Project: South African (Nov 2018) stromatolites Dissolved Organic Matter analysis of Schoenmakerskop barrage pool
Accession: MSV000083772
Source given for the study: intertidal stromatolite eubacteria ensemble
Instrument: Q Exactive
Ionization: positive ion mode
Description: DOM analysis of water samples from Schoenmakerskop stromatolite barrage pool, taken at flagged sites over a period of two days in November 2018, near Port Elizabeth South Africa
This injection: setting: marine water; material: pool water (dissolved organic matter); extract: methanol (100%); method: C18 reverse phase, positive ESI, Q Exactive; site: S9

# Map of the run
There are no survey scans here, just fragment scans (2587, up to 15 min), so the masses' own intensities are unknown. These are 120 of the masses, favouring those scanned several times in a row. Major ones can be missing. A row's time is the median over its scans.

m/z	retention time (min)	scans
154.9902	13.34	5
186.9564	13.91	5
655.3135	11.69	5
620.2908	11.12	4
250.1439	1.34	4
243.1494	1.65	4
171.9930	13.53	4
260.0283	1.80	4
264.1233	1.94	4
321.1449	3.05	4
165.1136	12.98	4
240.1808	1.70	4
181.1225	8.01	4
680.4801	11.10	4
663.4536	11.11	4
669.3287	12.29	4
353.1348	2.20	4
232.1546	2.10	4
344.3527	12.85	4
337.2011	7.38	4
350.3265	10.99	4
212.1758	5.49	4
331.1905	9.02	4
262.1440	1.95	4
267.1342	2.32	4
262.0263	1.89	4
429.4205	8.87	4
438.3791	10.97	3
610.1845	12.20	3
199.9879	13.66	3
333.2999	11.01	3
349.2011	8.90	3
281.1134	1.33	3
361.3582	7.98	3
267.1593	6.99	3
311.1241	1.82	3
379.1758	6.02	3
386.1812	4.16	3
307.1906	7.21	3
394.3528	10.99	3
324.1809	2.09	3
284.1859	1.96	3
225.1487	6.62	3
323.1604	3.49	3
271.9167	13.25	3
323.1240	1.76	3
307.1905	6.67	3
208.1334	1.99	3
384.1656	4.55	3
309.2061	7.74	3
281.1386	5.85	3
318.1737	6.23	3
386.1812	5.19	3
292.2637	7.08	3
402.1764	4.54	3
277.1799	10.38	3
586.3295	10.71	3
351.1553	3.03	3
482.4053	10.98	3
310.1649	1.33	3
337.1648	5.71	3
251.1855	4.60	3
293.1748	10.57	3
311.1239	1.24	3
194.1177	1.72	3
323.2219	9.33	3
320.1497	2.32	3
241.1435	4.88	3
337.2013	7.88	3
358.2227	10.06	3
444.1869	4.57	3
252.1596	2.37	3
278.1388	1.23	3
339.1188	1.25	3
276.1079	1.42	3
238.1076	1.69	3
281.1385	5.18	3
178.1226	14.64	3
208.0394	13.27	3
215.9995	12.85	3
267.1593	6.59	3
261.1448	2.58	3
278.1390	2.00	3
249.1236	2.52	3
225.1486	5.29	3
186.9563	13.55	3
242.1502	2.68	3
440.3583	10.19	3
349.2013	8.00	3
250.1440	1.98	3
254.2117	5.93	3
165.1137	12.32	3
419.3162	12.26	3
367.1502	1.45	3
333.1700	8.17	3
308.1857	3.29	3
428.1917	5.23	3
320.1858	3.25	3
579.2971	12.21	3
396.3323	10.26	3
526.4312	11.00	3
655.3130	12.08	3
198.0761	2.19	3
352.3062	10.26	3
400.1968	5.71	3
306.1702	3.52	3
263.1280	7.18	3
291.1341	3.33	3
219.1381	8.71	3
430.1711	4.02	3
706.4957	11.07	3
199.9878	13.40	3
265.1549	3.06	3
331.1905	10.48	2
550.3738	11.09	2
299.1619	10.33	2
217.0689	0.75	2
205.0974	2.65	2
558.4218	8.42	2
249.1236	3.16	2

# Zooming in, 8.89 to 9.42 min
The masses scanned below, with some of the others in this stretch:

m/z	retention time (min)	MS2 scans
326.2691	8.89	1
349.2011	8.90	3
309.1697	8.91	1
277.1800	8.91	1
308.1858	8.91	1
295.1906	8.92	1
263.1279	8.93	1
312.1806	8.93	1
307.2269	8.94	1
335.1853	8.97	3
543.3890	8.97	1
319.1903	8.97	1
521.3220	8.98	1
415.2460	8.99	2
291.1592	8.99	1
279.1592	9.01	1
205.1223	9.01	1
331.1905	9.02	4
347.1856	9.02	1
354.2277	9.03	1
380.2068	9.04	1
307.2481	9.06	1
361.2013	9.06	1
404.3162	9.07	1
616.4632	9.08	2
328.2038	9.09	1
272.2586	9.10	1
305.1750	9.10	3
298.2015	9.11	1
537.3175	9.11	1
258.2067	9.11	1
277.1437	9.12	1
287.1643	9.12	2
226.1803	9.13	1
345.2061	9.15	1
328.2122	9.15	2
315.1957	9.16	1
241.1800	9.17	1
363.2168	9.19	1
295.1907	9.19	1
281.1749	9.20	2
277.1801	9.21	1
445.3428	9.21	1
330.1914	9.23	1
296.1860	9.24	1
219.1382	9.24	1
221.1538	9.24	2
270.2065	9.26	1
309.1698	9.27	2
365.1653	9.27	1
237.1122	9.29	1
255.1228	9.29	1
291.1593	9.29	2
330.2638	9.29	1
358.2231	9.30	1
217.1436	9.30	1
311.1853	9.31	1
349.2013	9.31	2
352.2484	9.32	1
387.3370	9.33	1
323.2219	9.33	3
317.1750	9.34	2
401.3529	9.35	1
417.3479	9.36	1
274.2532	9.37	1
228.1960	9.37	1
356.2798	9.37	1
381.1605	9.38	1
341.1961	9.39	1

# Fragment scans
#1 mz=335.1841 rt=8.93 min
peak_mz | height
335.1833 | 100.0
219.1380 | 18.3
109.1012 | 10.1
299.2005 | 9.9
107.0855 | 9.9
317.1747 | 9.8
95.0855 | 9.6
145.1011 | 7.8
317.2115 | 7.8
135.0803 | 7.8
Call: Likely formula C17H28O5 ([M+Na]+, ion C17H28NaO5+). This ion alone may not settle the call.
Annotated peaks: 95.0855 C7H11+; 107.0855 C8H11+; 109.1012 C8H13+; 135.0803 C9H11O+; 145.1011 C11H13+; 219.1380 C14H19O2+; 335.1833 precursor

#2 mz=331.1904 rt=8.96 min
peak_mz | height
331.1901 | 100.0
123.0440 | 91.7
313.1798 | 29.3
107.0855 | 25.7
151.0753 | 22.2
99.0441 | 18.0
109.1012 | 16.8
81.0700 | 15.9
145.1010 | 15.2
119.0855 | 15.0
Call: The ion is C20H27O4+.
Annotated peaks: 81.0700 C6H9+; 99.0441 C5H7O2+; 107.0855 C8H11+; 109.1012 C8H13+; 119.0855 C9H11+; 123.0440 C7H7O2+; 145.1010 C11H13+ (C9H14O4 lost); 151.0753 C9H11O2+ (C11H16O2 lost); 313.1798 C20H25O3+ (H2O lost); 331.1901 precursor

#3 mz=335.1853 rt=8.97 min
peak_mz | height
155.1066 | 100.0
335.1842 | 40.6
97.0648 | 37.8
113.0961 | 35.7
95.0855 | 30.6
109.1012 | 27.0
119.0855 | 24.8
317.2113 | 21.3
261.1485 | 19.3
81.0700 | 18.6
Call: The ion is C19H27O5+.
Annotated peaks: 81.0700 C6H9+; 95.0855 C7H11+; 97.0648 C6H9O+; 109.1012 C8H13+; 113.0961 C7H13O+; 119.0855 C9H11+; 155.1066 C9H15O2+ (C10H12O3 lost); 261.1485 C16H21O3+ (C3H6O2 lost); 335.1842 precursor

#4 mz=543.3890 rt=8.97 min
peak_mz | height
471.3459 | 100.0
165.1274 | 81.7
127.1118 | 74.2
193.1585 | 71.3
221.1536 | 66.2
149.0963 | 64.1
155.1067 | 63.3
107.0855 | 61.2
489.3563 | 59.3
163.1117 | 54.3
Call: Likely formula C30H54O8 ([M+H]+, ion C30H55O8+). Likely class: Prenol lipids.
Annotated peaks: 107.0855 C8H11+; 127.1118 C8H15O+; 149.0963 C10H13O+; 155.1067 C9H15O2+; 163.1117 C11H15O+; 165.1274 C11H17O+; 193.1585 C13H21O+; 221.1536 C14H21O2+; 471.3459 C30H47O4+; 489.3563 C30H49O5+ (3 H2O lost)

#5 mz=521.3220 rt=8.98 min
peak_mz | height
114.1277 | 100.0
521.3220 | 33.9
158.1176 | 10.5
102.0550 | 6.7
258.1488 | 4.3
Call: Tentative formulas, best first: C28H45N2O7+, score 0.66. Assuming C28H45N2O7+: peaks explained: 258.1488 C16H20NO2+, 158.1176 C8H16NO2+, 114.1277 C7H16N+, 102.0550 C4H8NO2+.

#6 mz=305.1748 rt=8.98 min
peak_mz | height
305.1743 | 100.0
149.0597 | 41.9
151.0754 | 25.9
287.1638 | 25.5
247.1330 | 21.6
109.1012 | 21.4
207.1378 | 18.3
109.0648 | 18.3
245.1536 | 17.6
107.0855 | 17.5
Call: The ion is C18H25O4+.
Annotated peaks: 107.0855 C8H11+ (C10H14O4 lost); 109.0648 C7H9O+ (C11H16O3 lost); 109.1012 C8H13+ (C10H12O4 lost); 149.0597 C9H9O2+ (C9H16O2 lost); 151.0754 C9H11O2+ (C9H14O2 lost); 207.1378 C13H19O2+ (C5H6O2 lost); 245.1536 C16H21O2+ (C2H4O2 lost); 247.1330 C15H19O3+ (C3H6O lost); 287.1638 C18H23O3+ (H2O lost); 305.1743 precursor

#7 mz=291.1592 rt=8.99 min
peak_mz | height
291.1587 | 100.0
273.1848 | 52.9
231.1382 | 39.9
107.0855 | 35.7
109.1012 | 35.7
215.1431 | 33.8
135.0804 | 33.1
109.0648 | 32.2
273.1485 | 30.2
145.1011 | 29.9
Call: The ion is C17H23O4+.
Annotated peaks: 107.0855 C8H11+ (C9H12O4 lost); 109.0648 C7H9O+ (C10H14O3 lost); 109.1012 C8H13+ (C9H10O4 lost); 135.0804 C9H11O+ (C8H12O3 lost); 145.1011 C11H13+ (C6H10O4 lost); 215.1431 C15H19O+ (C2H4O3 lost); 231.1382 C15H19O2+ (C2H4O2 lost); 273.1485 C17H21O3+ (H2O lost); 291.1587 precursor

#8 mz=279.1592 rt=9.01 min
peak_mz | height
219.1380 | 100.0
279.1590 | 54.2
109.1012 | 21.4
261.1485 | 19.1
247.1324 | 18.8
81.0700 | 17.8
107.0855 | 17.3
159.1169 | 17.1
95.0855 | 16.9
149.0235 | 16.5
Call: Likely formula C16H22O4 ([M+H]+, ion C16H23O4+).
Annotated peaks: 81.0700 C6H9+ (C10H14O4 lost); 95.0855 C7H11+ (C9H12O4 lost); 107.0855 C8H11+ (C8H12O4 lost); 109.1012 C8H13+ (C8H10O4 lost); 149.0235 C8H5O3+ (C8H18O lost); 159.1169 C12H15+ (C4H8O4 lost); 219.1380 C14H19O2+ (C2H4O2 lost); 247.1324 C15H19O3+ (CH4O lost); 261.1485 C16H21O3+ (H2O lost); 279.1590 precursor

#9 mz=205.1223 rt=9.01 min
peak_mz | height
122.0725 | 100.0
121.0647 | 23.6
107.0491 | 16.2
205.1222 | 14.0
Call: The ion is C13H17O2+.
Annotated peaks: 107.0491 C7H7O+ (C6H10O lost); 121.0647 C8H9O+ (C5H8O lost); 122.0725 C8H10O+•; 205.1222 precursor

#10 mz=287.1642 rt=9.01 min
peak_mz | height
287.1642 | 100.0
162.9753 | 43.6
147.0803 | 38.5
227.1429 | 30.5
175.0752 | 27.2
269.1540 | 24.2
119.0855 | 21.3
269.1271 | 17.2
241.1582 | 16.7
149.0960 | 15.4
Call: The ion is C18H23O3+.
Annotated peaks: 119.0855 C9H11+ (C9H12O3 lost); 147.0803 C10H11O+ (C8H12O2 lost); 149.0960 C10H13O+ (C8H10O2 lost); 175.0752 C11H11O2+ (C7H12O lost); 227.1429 C16H19O+ (C2H4O2 lost); 241.1582 C17H21O+ (CH2O2 lost); 269.1540 C18H21O2+ (H2O lost); 287.1642 precursor

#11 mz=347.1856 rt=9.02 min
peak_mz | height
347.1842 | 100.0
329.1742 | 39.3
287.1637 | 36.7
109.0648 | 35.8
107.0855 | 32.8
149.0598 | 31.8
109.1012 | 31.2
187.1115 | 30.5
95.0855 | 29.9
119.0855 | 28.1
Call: The ion is C20H27O5+.
Annotated peaks: 95.0855 C7H11+; 107.0855 C8H11+; 109.0648 C7H9O+; 109.1012 C8H13+; 119.0855 C9H11+; 149.0598 C9H9O2+ (C11H18O3 lost); 187.1115 C13H15O+ (C7H12O4 lost); 287.1637 C18H23O3+ (C2H4O2 lost); 329.1742 C20H25O4+ (H2O lost); 347.1842 precursor

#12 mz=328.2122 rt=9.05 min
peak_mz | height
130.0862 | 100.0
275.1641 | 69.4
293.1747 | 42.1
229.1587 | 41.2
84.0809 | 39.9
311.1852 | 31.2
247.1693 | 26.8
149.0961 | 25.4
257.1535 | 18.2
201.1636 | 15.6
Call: The ion is C17H30NO5+.
Annotated peaks: 84.0809 C5H10N+; 130.0862 C6H12NO2+ (C11H18O3 lost); 149.0961 C10H13O+ (C7H17NO4 lost); 201.1636 C15H21+; 229.1587 C16H21O+; 247.1693 C16H23O2+; 257.1535 C17H21O2+; 275.1641 C17H23O3+ (2 H2O + NH3 lost); 293.1747 C17H25O4+ (H2O + NH3 lost); 311.1852 C17H27O5+ (NH3 lost)

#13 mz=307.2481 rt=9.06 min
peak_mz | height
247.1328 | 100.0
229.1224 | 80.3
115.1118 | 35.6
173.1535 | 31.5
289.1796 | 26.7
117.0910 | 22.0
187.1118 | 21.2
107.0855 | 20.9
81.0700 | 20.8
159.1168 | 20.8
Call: Likely formula C16H34O5 ([M+H]+, ion C16H35O5+).
Possible structures for C16H34O5 [M+H]+ (probability): CCCCOCC(C)OCC(C)OCC(C)OCC(C)O 9%; 2-[2-[2-(2-butoxypropoxy)propoxy]propoxy]propan-1-ol, CCCCOC(C)COC(C)COC(C)COC(C)CO 4%; none of these 87%
Annotated peaks: 81.0700 C6H9+; 107.0855 C8H11+; 115.1118 C7H15O+ (C9H20O4 lost); 117.0910 C6H13O2+ (C10H22O3 lost); 159.1168 C12H15+; 173.1535 C10H21O2+ (C6H14O3 lost)

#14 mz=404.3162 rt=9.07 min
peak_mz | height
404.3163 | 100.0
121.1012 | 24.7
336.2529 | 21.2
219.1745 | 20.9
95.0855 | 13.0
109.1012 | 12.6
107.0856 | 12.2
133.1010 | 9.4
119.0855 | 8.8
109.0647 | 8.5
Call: The ion is C25H42NO3+.
Annotated peaks: 95.0855 C7H11+; 107.0856 C8H11+; 109.0647 C7H9O+; 109.1012 C8H13+; 119.0855 C9H11+; 121.1012 C9H13+; 133.1010 C10H13+; 219.1745 C15H23O+ (C10H19NO2 lost); 336.2529 C20H34NO3+ (C5H8 lost); 404.3163 precursor

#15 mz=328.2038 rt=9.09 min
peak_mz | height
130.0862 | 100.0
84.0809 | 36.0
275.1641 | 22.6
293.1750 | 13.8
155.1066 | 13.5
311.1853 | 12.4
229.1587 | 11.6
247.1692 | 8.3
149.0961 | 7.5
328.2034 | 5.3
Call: Low-mass fragments fit 155.1066 C9H15O2+, 149.0961 C10H13O+, 130.0862 C6H12NO2+, 84.0809 C5H10N+.

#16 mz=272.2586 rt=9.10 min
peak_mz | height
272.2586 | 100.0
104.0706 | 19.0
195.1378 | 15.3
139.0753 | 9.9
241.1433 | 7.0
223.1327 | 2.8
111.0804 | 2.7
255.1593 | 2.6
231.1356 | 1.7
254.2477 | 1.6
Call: Likely formula C16H33NO2 ([M+H]+, ion C16H34NO2+).

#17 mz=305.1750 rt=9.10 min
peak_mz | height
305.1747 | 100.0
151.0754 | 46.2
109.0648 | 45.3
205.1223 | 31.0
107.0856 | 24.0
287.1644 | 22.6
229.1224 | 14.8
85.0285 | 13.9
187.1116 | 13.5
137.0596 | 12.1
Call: The ion is C18H25O4+.
Annotated peaks: 85.0285 C4H5O2+; 107.0856 C8H11+ (C10H14O4 lost); 109.0648 C7H9O+ (C11H16O3 lost); 137.0596 C8H9O2+ (C10H16O2 lost); 151.0754 C9H11O2+ (C9H14O2 lost); 187.1116 C13H15O+ (C5H10O3 lost); 205.1223 C13H17O2+ (C5H8O2 lost); 229.1224 C15H17O2+ (C3H8O2 lost); 287.1644 C18H23O3+ (H2O lost); 305.1747 precursor

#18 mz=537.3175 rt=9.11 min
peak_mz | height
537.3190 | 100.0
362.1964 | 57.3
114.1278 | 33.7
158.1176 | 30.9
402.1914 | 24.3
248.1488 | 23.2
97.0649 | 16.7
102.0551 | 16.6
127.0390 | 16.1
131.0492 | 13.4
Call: Tentative formulas, best first: C28H45N2O8+, score 0.78. Assuming C28H45N2O8+: assigned product ions: 362.1964 C20H28NO5+, 248.1488 C11H22NO5+, 158.1176 C8H16NO2+, 131.0492 C9H7O+, 127.0390 C6H7O3+, 114.1278 C7H16N+, 102.0551 C4H8NO2+, 97.0649 C6H9O+.

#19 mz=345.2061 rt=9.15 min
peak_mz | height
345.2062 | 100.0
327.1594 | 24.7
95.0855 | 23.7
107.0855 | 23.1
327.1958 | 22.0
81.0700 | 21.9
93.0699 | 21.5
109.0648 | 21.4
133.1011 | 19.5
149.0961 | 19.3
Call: The ion is C21H29O4+.
Annotated peaks: 81.0700 C6H9+; 93.0699 C7H9+; 95.0855 C7H11+; 107.0855 C8H11+; 109.0648 C7H9O+; 133.1011 C10H13+; 149.0961 C10H13O+ (C11H16O3 lost); 327.1958 C21H27O3+ (H2O lost); 345.2062 precursor

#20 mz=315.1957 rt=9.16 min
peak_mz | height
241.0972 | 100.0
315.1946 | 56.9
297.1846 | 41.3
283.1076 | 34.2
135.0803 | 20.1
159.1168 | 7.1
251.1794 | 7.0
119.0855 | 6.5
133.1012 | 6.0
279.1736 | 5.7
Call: The ion is C20H27O3+. Some main peaks are unassigned, so the spectrum may be mixed.

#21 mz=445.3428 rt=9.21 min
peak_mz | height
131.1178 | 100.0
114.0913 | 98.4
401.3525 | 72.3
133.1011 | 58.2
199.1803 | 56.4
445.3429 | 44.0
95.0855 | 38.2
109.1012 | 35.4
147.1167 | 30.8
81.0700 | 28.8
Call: Likely formula C27H44N2O3 ([M+H]+, ion C27H45N2O3+).
Annotated peaks: 81.0700 C6H9+; 95.0855 C7H11+; 109.1012 C8H13+; 114.0913 C6H12NO+; 131.1178 C6H15N2O+; 133.1011 C10H13+; 147.1167 C11H15+; 199.1803 C11H23N2O+; 401.3525 C26H45N2O+ (CO2 lost); 445.3429 precursor

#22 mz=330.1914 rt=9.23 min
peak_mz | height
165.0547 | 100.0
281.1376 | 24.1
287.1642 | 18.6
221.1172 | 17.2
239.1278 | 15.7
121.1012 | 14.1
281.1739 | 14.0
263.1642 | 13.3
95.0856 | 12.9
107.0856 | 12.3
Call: Likely formula C16H24O6 ([M+NH4]+, ion C16H28NO6+).
Possible structures for C16H24O6 [M+NH4]+ (probability): Murranofuran A, CCC(C)(C(=O)OC)C(=O)C1=COC(OC)C1C(C)C(C)=O 11%; none of these 89%
Annotated peaks: 95.0856 C7H11+; 107.0856 C8H11+; 121.1012 C9H13+; 165.0547 C9H9O3+; 221.1172 C13H17O3+; 239.1278 C13H19O4+ (C3H9NO2 lost); 281.1376 C15H21O5+

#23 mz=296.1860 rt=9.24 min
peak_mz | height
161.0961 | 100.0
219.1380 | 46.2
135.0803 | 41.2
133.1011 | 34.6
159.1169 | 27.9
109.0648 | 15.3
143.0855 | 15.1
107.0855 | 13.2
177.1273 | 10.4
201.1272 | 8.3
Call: The ion is C16H26NO4+.
Annotated peaks: 107.0855 C8H11+ (C8H15NO4 lost); 109.0648 C7H9O+ (C9H17NO3 lost); 133.1011 C10H13+ (C6H13NO4 lost); 135.0803 C9H11O+ (C7H15NO3 lost); 143.0855 C11H11+; 159.1169 C12H15+ (C4H11NO4 lost); 161.0961 C11H13O+ (C5H13NO3 lost); 177.1273 C12H17O+ (C4H9NO3 lost); 201.1272 C14H17O+; 219.1380 C14H19O2+ (C2H7NO2 lost)

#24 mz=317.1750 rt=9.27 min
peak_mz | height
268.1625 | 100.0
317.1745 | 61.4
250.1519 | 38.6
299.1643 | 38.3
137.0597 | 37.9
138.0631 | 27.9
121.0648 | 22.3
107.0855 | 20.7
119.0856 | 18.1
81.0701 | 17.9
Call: The ion is C19H25O4+.
Annotated peaks: 81.0701 C6H9+; 107.0855 C8H11+; 119.0856 C9H11+ (C10H14O4 lost); 121.0648 C8H9O+ (C11H16O3 lost); 137.0597 C8H9O2+ (C11H16O2 lost); 299.1643 C19H23O3+ (H2O lost); 317.1745 precursor

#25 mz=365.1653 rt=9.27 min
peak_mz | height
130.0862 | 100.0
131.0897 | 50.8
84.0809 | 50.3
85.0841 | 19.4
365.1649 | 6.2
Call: Low-mass fragments fit 130.0862 C6H12NO2+, 84.0809 C5H10N+.

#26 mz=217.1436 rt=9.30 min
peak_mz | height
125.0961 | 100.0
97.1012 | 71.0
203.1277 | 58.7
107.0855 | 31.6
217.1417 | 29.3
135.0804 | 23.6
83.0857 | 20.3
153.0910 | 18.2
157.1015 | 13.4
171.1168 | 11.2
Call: Likely formula C11H20O4 ([M+H]+, ion C11H21O4+).
Possible structures for C11H20O4 [M+H]+ (probability): Dimethyl azelate, COC(=O)CCCCCCCC(=O)OC 16%; azelaic acid monoethyl ester, CCOC(=O)CCCCCCCC(=O)O 7%; 10-Methoxy-10-oxodecanoic acid, COC(=O)CCCCCCCCC(=O)O 6%; none of these 71%
Annotated peaks: 83.0857 C6H11+ (C5H10O4 lost); 97.1012 C7H13+ (C4H8O4 lost); 107.0855 C8H11+; 125.0961 C8H13O+ (C3H8O3 lost); 135.0804 C9H11O+; 153.0910 C9H13O2+; 203.1277 C10H19O4+ (CH2 lost); 217.1417 precursor

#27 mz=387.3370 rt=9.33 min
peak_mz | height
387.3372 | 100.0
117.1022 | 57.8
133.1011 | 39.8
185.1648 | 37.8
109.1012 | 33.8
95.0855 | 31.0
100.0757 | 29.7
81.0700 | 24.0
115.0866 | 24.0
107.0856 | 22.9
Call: Tentative formulas, best first: C25H43N2O+, score 0.76. The first would be C25H42N2O as [M+H]+. Assuming C25H43N2O+: assigned product ions: 185.1648 C10H21N2O+, 133.1011 C10H13+, 117.1022 C5H13N2O+, 115.0866 C5H11N2O+, 109.1012 C8H13+, 107.0856 C8H11+, 100.0757 C5H10NO+, 95.0855 C7H11+, 81.0700 C6H9+.

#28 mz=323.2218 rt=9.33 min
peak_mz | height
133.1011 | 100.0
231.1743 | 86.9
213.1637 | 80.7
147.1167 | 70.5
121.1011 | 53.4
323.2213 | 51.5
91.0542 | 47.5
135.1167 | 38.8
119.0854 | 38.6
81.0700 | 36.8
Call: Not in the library, but it fragments like Dihydrotestosterone (CC12CCC3C(CCC4CC(=O)CCC43C)C1CCC2O) offset by +31.9898 = +O2. Likely C19H30O4, observed as [M+H]+. Treat the relationship as a lead only.
Annotated peaks: 81.0700 C6H9+; 91.0542 C7H7+; 119.0854 C9H11+; 121.1011 C9H13+; 133.1011 C10H13+ (C9H18O4 lost); 135.1167 C10H15+ (C9H16O4 lost); 147.1167 C11H15+ (C8H16O4 lost); 213.1637 C16H21+; 323.2213 precursor

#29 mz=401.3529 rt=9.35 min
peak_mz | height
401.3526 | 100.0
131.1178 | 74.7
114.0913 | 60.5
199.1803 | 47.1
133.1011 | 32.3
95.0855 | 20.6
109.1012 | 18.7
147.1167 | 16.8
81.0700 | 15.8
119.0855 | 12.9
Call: Tentative formulas, best first: C26H45N2O+, score 0.77. The first would be C26H44N2O as [M+H]+. Assuming C26H45N2O+: assigned product ions: 199.1803 C11H23N2O+, 147.1167 C11H15+, 133.1011 C10H13+, 131.1178 C6H15N2O+, 119.0855 C9H11+, 114.0913 C6H12NO+, 109.1012 C8H13+, 95.0855 C7H11+, 81.0700 C6H9+.

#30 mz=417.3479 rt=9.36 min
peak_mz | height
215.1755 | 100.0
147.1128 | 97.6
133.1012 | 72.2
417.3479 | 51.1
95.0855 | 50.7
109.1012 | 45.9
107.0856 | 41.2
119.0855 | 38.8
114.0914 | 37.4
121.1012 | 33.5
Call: Tentative formulas, best first: C26H45N2O2+, score 0.74. The first would be C26H44N2O2 as [M+H]+. Assuming C26H45N2O2+: fragments: 215.1755 C11H23N2O2+, 147.1128 C6H15N2O2+, 133.1012 C10H13+, 121.1012 C9H13+, 119.0855 C9H11+, 114.0914 C6H12NO+, 109.1012 C8H13+, 107.0856 C8H11+, 95.0855 C7H11+.

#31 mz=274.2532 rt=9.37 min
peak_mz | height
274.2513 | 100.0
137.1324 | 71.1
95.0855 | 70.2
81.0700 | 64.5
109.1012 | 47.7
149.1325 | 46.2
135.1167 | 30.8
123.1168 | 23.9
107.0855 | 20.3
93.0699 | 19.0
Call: The ion is C19H32N+.
Annotated peaks: 81.0700 C6H9+ (C13H23N lost); 93.0699 C7H9+ (C12H23N lost); 95.0855 C7H11+ (C12H21N lost); 107.0855 C8H11+ (C11H21N lost); 109.1012 C8H13+ (C11H19N lost); 123.1168 C9H15+ (C10H17N lost); 135.1167 C10H15+ (C9H17N lost); 137.1324 C10H17+ (C9H15N lost); 149.1325 C11H17+ (C8H15N lost); 274.2513 precursor

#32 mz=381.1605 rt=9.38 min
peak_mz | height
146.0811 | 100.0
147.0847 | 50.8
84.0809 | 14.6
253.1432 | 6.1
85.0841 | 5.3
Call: Low-mass fragments fit 146.0811 C6H12NO3+, 84.0809 C5H10N+.

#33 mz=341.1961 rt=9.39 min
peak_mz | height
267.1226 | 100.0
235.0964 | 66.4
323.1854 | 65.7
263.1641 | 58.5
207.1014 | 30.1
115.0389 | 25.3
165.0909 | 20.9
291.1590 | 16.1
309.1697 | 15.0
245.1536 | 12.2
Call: The ion is C18H29O6+.
Annotated peaks: 115.0389 C5H7O3+; 165.0909 C10H13O2+ (C8H16O4 lost); 207.1014 C12H15O3+ (C6H14O3 lost); 245.1536 C16H21O2+; 263.1641 C16H23O3+ (C2H6O3 lost); 267.1226 C14H19O5+ (C4H10O lost); 291.1590 C17H23O4+; 309.1697 C17H25O5+ (CH4O lost); 323.1854 C18H27O5+ (H2O lost)

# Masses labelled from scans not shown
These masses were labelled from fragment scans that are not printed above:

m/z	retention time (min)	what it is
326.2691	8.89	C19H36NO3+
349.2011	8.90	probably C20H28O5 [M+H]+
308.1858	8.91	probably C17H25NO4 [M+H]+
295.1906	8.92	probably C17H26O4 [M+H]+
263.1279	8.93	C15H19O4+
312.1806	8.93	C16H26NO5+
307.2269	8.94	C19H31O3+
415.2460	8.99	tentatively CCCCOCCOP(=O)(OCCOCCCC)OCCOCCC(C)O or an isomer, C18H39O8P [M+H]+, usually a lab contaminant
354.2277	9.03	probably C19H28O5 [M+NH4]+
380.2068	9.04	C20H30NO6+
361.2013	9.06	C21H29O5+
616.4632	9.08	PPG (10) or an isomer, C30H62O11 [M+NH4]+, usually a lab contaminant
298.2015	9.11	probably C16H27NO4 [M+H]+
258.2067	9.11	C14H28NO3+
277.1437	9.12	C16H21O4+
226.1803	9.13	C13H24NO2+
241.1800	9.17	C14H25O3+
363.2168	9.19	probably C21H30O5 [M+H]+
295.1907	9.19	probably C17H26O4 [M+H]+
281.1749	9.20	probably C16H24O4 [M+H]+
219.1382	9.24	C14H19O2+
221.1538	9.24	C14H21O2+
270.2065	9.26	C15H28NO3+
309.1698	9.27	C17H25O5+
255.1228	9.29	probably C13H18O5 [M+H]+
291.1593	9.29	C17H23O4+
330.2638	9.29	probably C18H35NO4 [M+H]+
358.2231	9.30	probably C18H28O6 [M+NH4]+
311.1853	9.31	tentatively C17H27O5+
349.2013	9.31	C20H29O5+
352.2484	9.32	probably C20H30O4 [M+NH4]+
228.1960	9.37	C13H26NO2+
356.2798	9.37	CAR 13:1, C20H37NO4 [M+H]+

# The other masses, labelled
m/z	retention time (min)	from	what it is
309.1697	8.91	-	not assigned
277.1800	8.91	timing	probably [M+H-H2O]+ of the molecule that gives 295.1906 (C17H26O4)
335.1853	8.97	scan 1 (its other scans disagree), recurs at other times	probably C17H28O5 [M+Na]+ (perhaps background, or a peak's tail)
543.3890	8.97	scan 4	probably C30H54O8 [M+H]+
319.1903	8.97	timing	probably [M+H-H2O]+ of the molecule that gives 354.2277 (C19H28O5)
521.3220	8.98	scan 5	not assigned
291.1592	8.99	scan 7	C17H23O4+
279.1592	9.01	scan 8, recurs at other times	probably C16H22O4 [M+H]+ (perhaps background, or a peak's tail)
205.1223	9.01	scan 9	C13H17O2+
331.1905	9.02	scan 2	C20H27O4+
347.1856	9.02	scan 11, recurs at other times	C20H27O5+ (perhaps background, or a peak's tail)
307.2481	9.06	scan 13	probably C16H34O5 [M+H]+
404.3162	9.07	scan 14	C25H42NO3+
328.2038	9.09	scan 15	not assigned
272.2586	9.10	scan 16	probably C16H33NO2 [M+H]+
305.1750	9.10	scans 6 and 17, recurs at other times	C18H25O4+ (perhaps background, or a peak's tail)
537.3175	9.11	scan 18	not assigned
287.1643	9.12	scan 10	C18H23O3+
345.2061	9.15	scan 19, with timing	probably [M+H-H2O]+ of the molecule that gives 363.2168 (C21H30O5)
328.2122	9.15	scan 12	C17H30NO5+
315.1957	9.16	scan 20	probably C20H27O3+ (the spectrum may be mixed)
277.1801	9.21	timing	probably [M+H-H2O]+ of the molecule that gives 295.1907 (C17H26O4)
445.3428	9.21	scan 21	probably C27H44N2O3 [M+H]+
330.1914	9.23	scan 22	probably C16H24O6 [M+NH4]+
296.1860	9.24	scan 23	C16H26NO4+
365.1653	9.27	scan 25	not assigned
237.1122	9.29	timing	probably [M+H-H2O]+ of the molecule that gives 255.1228 (C13H18O5)
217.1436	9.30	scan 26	probably C11H20O4 [M+H]+
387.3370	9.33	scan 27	not assigned
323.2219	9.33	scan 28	probably C19H30O4 [M+H]+
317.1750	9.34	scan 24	C19H25O4+
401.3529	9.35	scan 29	not assigned
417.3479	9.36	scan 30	not assigned
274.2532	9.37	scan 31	C19H32N+
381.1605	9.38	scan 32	not assigned
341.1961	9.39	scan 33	C18H29O6+

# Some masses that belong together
- At 8.92 min, 2 masses probably come from one molecule, C17H26O4: 295.1906 [M+H]+ and 277.1800 [M+H-H2O]+.
- At 9.03 min, 2 masses probably come from one molecule, C19H28O5: 354.2277 [M+NH4]+ and 319.1903 [M+H-H2O]+.
- At 9.19 min, 2 masses probably come from one molecule, C21H30O5: 363.2168 [M+H]+ and 345.2061 [M+H-H2O]+.
- At 9.19 min, 2 masses probably come from one molecule, C17H26O4: 295.1907 [M+H]+ and 277.1801 [M+H-H2O]+.
- At 9.29 min, 2 masses probably come from one molecule, C13H18O5: 255.1228 [M+H]+ and 237.1122 [M+H-H2O]+.